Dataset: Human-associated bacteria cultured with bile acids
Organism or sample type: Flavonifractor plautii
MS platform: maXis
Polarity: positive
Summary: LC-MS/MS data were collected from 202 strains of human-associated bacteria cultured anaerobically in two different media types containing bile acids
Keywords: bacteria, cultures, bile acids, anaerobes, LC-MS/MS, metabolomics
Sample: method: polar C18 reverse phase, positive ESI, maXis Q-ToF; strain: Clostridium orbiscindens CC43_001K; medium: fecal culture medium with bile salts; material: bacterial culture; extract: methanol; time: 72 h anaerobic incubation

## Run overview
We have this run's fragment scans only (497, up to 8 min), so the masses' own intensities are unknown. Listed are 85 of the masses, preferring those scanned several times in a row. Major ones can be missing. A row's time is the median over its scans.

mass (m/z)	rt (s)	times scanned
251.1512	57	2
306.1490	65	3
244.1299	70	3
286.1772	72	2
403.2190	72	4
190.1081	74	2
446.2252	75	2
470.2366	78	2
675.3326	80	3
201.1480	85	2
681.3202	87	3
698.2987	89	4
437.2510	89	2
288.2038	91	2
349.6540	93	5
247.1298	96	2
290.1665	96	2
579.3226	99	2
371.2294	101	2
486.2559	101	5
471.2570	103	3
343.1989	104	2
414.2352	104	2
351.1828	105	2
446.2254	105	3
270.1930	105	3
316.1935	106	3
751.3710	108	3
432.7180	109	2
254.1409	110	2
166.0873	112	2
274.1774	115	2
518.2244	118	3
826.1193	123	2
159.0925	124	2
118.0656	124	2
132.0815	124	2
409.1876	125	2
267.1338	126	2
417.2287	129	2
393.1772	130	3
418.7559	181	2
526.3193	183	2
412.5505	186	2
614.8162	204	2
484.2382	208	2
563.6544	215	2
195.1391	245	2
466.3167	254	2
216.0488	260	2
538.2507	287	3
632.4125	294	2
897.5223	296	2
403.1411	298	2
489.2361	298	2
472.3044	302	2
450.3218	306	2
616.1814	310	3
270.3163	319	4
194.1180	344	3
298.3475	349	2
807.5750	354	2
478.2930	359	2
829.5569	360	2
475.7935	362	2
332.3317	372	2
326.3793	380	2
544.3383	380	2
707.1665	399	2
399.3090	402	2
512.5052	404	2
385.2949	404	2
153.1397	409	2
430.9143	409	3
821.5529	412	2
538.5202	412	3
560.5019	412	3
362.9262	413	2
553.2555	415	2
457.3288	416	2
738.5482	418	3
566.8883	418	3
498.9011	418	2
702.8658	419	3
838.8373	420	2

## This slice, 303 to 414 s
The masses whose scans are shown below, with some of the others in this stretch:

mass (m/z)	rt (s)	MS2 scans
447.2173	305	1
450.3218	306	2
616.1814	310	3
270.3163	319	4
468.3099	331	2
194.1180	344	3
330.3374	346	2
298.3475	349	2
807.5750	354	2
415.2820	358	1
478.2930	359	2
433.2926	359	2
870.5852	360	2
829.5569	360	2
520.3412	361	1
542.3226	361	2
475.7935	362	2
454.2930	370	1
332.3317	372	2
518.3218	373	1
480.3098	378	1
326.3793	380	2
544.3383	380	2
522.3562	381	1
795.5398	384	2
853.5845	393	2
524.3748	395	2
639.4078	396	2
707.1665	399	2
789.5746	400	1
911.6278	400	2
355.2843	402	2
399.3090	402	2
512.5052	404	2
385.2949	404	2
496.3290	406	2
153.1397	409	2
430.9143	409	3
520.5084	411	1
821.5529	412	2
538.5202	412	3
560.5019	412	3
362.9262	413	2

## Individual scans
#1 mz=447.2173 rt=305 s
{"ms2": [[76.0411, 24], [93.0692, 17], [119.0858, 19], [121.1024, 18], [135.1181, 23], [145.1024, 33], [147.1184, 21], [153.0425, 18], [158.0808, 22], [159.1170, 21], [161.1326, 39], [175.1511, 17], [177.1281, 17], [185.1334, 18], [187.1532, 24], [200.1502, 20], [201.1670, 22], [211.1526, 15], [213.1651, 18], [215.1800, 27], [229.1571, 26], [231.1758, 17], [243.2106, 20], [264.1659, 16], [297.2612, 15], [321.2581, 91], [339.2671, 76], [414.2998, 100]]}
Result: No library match. No confident formula. By mass alone: 161.1326 C12H17+, 159.1170 C12H15+, 145.1024 C11H13+, 119.0858 C9H11+.

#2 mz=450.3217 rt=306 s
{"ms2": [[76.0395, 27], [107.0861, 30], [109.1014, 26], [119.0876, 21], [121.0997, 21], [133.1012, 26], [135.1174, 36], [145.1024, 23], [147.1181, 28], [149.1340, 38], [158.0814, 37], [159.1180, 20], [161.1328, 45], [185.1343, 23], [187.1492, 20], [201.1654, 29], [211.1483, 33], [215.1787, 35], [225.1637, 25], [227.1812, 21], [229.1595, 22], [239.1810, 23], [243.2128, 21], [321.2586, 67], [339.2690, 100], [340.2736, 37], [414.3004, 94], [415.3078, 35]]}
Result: [M+H]+, C26H43NO5, CC(CCC(=O)NCC(=O)O)C1CCC2C3C(O)CC4CC(O)CCC4(C)C3CCC12C, Glycoursodeoxycholic acid [level 2] Alternative with the same formula: glycodeoxycholic acid (CC(CCC(=O)NCC(=O)O)C1CCC2C3CCC4CC(O)CCC4(C)C3CC(O)C12C).
Fragment ions: 76.0395 C2H6NO2+; 107.0861 C8H11+; 109.1014 C8H13+; 133.1012 C10H13+; 135.1174 C10H15+; 145.1024 C11H13+; 147.1181 C11H15+; 158.0814 C7H12NO3+; 159.1180 C12H15+; 161.1328 C12H17+; 187.1492 C14H19+; 201.1654 C15H21+; 211.1483 C16H19+; 225.1637 C17H21+; 227.1812 C17H23+; 229.1595 C16H21O+; 239.1810 C18H23+; 321.2586 C24H33+; 339.2690 C24H35O+; 414.3004 C26H40NO3+ (loss of 2 H2O)

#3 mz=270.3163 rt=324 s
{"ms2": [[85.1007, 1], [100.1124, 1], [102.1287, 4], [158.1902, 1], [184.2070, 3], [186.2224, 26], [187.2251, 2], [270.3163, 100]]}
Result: Composition C18H40N+; not identified further.
Fragment ions: 85.1007 C6H13+; 102.1287 C6H16N+; 184.2070 C12H26N+ (loss of C6H14); 186.2224 C12H28N+ (loss of C6H12); 270.3163 C18H40N+ precursor

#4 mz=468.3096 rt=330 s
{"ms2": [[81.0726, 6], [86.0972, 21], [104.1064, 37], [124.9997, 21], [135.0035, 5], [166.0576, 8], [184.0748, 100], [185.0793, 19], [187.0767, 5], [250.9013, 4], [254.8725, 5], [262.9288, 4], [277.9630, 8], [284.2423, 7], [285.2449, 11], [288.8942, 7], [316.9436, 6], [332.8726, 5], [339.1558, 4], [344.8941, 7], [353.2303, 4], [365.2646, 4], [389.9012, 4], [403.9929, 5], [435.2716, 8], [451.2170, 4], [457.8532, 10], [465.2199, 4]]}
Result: LPC 14:0, C22H46NO7P, [M+H]+; lysophosphatidylcholine by its class-specific fragments. The spectrum gives chain length, not branching or attachment site.
Fragment ions: 86.0972 C5H12N+; 104.1064 C5H14NO+; 124.9997 C2H6O4P+; 184.0748 C5H15NO4P+; 187.0767 C12H11O2+; 285.2449 C20H31N+•

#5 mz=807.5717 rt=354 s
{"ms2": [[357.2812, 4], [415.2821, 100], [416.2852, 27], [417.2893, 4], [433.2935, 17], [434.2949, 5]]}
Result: Composition C48H80NaO8+; not identified further. Likely class: Steroids and steroid derivatives.
Fragment ions: 415.2821 C24H40NaO4+; 433.2935 C24H42NaO5+

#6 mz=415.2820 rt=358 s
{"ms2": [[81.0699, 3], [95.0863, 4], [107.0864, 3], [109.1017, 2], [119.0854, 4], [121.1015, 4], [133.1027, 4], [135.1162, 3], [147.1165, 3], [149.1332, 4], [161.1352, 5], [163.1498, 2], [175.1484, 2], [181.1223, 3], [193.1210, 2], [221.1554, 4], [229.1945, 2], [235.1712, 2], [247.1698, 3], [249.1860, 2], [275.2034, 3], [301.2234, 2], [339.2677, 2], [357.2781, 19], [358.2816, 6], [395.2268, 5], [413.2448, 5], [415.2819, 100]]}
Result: Composition C24H40NaO4+; not identified further. Likely class: Steroids and steroid derivatives. Possibly formed in the source.
Fragment ions: 81.0699 C6H9+; 95.0863 C7H11+; 107.0864 C8H11+; 109.1017 C8H13+; 119.0854 C9H11+; 121.1015 C9H13+; 147.1165 C11H15+; 149.1332 C11H17+; 175.1484 C13H19+; 181.1223 C11H17O2+; 193.1210 C10H18NaO2+; 221.1554 C14H21O2+; 247.1698 C16H23O2+; 249.1860 C16H25O2+; 339.2677 C22H36NaO+ (loss of C2H4O3); 357.2781 C22H38NaO2+ (loss of C2H2O2); 415.2819 C24H40NaO4+ precursor

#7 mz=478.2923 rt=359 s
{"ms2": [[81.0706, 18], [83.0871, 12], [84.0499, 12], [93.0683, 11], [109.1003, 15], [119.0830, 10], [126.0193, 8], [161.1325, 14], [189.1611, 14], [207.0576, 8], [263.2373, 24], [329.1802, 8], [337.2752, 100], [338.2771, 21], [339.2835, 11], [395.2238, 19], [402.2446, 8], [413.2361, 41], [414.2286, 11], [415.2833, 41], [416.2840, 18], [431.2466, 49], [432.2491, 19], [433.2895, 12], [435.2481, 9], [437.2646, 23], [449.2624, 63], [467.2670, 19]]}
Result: Lipid: LPE 18:2 (C23H44NO7P, [M+H]+). Double-bond position and branching are not determined.
Fragment ions: 81.0706 C6H9+; 126.0193 C5H4NO3+; 161.1325 C12H17+; 263.2373 C18H31O+; 337.2752 C21H37O3+; 395.2238 C21H34NO4P+•; 431.2466 C21H38NO6P+•

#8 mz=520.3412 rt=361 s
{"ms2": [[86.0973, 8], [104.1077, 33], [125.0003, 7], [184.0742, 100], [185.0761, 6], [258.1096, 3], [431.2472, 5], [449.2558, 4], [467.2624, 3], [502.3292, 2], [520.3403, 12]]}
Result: LPC 18:2, C26H50NO7P, [M+H]+; lysophosphatidylcholine by its class-specific fragments.
Fragment ions: 86.0973 C5H12N+; 104.1077 C5H14NO+; 125.0003 C2H6O4P+; 184.0742 C5H15NO4P+; 520.3403 C26H51NO7P+ precursor

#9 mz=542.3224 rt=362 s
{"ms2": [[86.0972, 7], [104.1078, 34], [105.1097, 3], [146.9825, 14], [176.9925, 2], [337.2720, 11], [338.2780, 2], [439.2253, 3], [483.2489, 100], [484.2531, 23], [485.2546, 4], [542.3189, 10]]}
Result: Elutes with scan 8, and together they fit one molecule, C26H50NO7P, as [M+H]+ there and [M+Na]+ here. That would make the ion C26H50NNaO7P+.
Fragment ions: 86.0972 C5H12N+; 104.1078 C5H14NO+; 146.9825 C2H5NaO4P+; 337.2720 C19H38NaO3+; 483.2489 C23H41NaO7P+ (loss of C3H9N); 542.3189 C26H50NNaO7P+ precursor

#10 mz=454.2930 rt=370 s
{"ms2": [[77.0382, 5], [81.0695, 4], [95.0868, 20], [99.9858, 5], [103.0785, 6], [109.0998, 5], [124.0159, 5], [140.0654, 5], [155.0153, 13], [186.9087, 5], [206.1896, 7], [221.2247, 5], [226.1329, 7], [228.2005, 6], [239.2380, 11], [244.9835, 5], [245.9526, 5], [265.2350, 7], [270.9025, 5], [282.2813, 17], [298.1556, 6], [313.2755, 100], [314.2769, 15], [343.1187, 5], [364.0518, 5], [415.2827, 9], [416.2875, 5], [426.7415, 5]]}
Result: LPE 16:0, C21H44NO7P, [M+H]+; lysophosphatidylethanolamine by its class-specific fragments. The spectrum gives chain length, not branching or attachment site.
Fragment ions: 77.0382 C6H5+; 81.0695 C6H9+; 95.0868 C7H11+; 124.0159 C2H7NO3P+; 239.2380 C16H31O+; 282.2813 C18H36NO+; 313.2755 C19H37O3+; 415.2827 C19H44O7P+ (loss of C2HN)

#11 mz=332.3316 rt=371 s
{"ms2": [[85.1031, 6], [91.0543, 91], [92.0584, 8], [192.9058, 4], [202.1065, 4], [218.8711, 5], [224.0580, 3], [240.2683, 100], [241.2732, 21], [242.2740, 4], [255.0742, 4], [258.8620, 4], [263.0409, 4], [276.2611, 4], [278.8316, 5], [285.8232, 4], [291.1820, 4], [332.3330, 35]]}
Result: [M]+ of C23H42N: Benzyl-dimethyl-tetradecylammonium, CCCCCCCCCCCCCC[N+](C)(C)Cc1ccccc1, or an isomer much like it. Likely class: Benzene and substituted derivatives.
Fragment ions: 91.0543 C7H7+; 240.2683 C16H34N+ (loss of C7H8); 332.3330 C23H42N+ precursor

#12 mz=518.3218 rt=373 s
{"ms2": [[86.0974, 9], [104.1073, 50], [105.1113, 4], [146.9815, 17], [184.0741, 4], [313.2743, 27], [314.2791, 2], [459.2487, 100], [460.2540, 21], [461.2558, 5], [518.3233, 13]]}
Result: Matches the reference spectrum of LPC 16:0: C24H50NO7P, ion [M+Na]+.
Fragment ions: 86.0974 C5H12N+; 104.1073 C5H14NO+; 146.9815 C2H5NaO4P+; 313.2743 C19H37O3+; 459.2487 C21H41NaO7P+ (loss of C3H9N); 518.3233 C24H50NNaO7P+ precursor

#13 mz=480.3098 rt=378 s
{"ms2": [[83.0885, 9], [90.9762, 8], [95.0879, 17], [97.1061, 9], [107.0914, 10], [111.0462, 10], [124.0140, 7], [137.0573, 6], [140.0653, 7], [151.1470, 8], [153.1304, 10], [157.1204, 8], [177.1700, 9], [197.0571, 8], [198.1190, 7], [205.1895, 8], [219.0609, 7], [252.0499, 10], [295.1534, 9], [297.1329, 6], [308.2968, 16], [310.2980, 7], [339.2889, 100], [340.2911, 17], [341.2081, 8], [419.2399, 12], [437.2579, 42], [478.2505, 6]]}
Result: LPE 18:1, C23H46NO7P, [M+H]+; lysophosphatidylethanolamine by its class-specific fragments.
Fragment ions: 197.0571 C6H14O5P+; 308.2968 C20H38NO+

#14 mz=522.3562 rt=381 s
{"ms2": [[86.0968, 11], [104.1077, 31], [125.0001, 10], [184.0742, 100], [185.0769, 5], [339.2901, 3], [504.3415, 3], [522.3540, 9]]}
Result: [M+H]+ of LPC 18:1, C26H52NO7P (rule-based lipid annotation).
Fragment ions: 86.0968 C5H12N+; 104.1077 C5H14NO+; 125.0001 C2H6O4P+; 184.0742 C5H15NO4P+; 522.3540 C26H53NO7P+ precursor

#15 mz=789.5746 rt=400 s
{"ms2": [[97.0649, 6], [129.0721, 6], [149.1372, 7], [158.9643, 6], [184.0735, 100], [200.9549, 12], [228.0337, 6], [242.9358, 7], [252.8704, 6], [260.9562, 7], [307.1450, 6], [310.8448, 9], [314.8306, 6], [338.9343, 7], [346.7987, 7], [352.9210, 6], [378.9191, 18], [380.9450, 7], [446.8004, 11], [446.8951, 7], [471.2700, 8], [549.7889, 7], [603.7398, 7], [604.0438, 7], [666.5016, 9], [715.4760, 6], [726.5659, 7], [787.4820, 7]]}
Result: Best ion formula, uncertain: C42H82N2O9P+.
Fragment ions: 97.0649 C6H9O+; 184.0735 C5H15NO4P+; 307.1450 C19H19N2O2+

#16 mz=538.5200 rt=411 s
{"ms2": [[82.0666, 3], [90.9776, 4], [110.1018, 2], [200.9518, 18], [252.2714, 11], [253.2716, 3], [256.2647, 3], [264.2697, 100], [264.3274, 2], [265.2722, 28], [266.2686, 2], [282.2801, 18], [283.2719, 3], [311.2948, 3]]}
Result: Lipid: Cer 18:1;O2/16:0 (C34H67NO3, [M+H]+).
Fragment ions: 264.2697 C18H34N+; 282.2801 C18H36NO+

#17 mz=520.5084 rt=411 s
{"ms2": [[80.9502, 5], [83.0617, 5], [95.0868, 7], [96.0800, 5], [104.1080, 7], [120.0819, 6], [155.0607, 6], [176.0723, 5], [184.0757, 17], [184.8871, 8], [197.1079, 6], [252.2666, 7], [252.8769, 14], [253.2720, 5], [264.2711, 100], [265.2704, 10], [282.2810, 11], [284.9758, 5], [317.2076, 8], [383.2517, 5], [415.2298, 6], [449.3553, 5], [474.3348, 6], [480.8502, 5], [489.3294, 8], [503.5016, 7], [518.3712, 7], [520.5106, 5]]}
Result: Lipid: Cer 18:1;O2/16:0 (C34H67NO3, [M+H-H2O]+). Double-bond positions are not determined.
Fragment ions: 95.0868 C7H11+; 120.0819 C8H10N+; 282.2810 C18H36NO+; 520.5106 C34H66NO2+ precursor

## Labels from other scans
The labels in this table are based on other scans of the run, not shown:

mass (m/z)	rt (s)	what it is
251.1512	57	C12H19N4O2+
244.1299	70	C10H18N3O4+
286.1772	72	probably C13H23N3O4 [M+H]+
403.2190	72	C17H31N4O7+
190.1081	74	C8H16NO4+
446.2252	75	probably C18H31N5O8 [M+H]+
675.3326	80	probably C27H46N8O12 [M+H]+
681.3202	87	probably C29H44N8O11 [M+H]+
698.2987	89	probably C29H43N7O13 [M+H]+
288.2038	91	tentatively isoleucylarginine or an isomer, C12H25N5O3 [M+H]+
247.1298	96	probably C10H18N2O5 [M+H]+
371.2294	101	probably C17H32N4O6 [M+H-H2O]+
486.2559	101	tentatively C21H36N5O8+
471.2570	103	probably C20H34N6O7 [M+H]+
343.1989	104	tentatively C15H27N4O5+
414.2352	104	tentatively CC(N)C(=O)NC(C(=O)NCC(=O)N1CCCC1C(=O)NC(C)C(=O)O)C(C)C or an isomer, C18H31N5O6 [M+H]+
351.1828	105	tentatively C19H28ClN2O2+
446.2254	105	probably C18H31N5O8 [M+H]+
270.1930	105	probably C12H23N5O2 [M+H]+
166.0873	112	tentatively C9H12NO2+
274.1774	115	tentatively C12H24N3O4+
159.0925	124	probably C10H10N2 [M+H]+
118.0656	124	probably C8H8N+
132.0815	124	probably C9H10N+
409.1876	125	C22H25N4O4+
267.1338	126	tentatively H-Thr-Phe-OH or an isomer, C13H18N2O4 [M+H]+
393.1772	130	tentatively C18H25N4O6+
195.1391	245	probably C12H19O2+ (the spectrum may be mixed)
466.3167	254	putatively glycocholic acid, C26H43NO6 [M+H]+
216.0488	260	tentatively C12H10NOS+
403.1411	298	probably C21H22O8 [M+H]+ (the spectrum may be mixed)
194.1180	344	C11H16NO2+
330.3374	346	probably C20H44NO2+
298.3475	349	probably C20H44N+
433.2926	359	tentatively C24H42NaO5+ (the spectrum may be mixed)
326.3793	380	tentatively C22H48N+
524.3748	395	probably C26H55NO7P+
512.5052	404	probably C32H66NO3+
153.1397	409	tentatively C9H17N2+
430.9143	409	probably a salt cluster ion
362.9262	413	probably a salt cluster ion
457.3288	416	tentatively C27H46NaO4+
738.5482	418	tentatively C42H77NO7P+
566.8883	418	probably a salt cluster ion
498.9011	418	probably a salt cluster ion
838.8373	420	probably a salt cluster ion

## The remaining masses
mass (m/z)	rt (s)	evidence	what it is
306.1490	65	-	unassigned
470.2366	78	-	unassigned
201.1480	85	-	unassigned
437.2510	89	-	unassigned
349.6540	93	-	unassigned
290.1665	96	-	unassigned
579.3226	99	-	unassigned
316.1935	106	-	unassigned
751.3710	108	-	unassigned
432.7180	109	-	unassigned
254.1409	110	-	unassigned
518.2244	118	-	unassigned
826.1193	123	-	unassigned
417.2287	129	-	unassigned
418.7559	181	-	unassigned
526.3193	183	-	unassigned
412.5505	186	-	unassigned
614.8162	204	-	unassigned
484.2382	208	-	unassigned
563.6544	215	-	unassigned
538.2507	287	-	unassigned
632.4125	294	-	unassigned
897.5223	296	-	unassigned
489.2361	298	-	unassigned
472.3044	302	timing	probably [M+Na]+ of the molecule that gives 450.3218 (putatively Glycoursodeoxycholic acid or an isomer)
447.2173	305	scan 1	unassigned
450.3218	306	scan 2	putatively Glycoursodeoxycholic acid or an isomer, C26H43NO5 [M+H]+
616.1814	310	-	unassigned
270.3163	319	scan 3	C18H40N+
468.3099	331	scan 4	LPC 14:0, C22H46NO7P [M+H]+
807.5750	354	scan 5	C48H80NaO8+
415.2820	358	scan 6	C24H40NaO4+
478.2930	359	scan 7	LPE 18:2, C23H44NO7P [M+H]+
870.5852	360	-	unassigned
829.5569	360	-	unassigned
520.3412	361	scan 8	LPC 18:2, C26H50NO7P [M+H]+
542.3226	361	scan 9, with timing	probably [M+Na]+ of the molecule that gives 520.3412 (LPC 18:2)
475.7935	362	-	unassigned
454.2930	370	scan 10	LPE 16:0, C21H44NO7P [M+H]+
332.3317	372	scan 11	Benzyl-dimethyl-tetradecylammonium or an isomer, C23H42N [M]+, usually a lab contaminant
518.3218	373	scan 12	putatively LPC 16:0, C24H50NO7P [M+Na]+
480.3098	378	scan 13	LPE 18:1, C23H46NO7P [M+H]+
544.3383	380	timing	probably [M+Na]+ of the molecule that gives 522.3562 (LPC 18:1)
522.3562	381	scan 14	LPC 18:1, C26H52NO7P [M+H]+
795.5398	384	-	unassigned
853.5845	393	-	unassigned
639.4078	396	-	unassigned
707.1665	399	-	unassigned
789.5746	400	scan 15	tentatively C42H82N2O9P+
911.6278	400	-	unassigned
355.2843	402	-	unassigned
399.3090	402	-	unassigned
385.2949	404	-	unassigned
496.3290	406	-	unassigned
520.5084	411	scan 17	Cer 18:1;O2/16:0, C34H67NO3 [M+H-H2O]+
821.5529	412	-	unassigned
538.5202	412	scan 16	Cer 18:1;O2/16:0, C34H67NO3 [M+H]+
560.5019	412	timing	probably [M+Na]+ of the molecule that gives 538.5202 (Cer 18:1;O2/16:0)
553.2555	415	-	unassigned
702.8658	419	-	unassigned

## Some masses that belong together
- At 306 s, 2 masses probably come from one molecule, putatively Glycoursodeoxycholic acid or an isomer (C26H43NO5): 450.3218 [M+H]+ and 472.3044 [M+Na]+.
- At 361 s, 2 masses probably come from one molecule, LPC 18:2 (C26H50NO7P): 520.3412 [M+H]+ and 542.3226 [M+Na]+.
- At 381 s, 2 masses probably come from one molecule, LPC 18:1 (C26H52NO7P): 522.3562 [M+H]+ and 544.3383 [M+Na]+.
- At 412 s, 2 masses probably come from one molecule, Cer 18:1;O2/16:0 (C34H67NO3): 538.5202 [M+H]+ and 560.5019 [M+Na]+.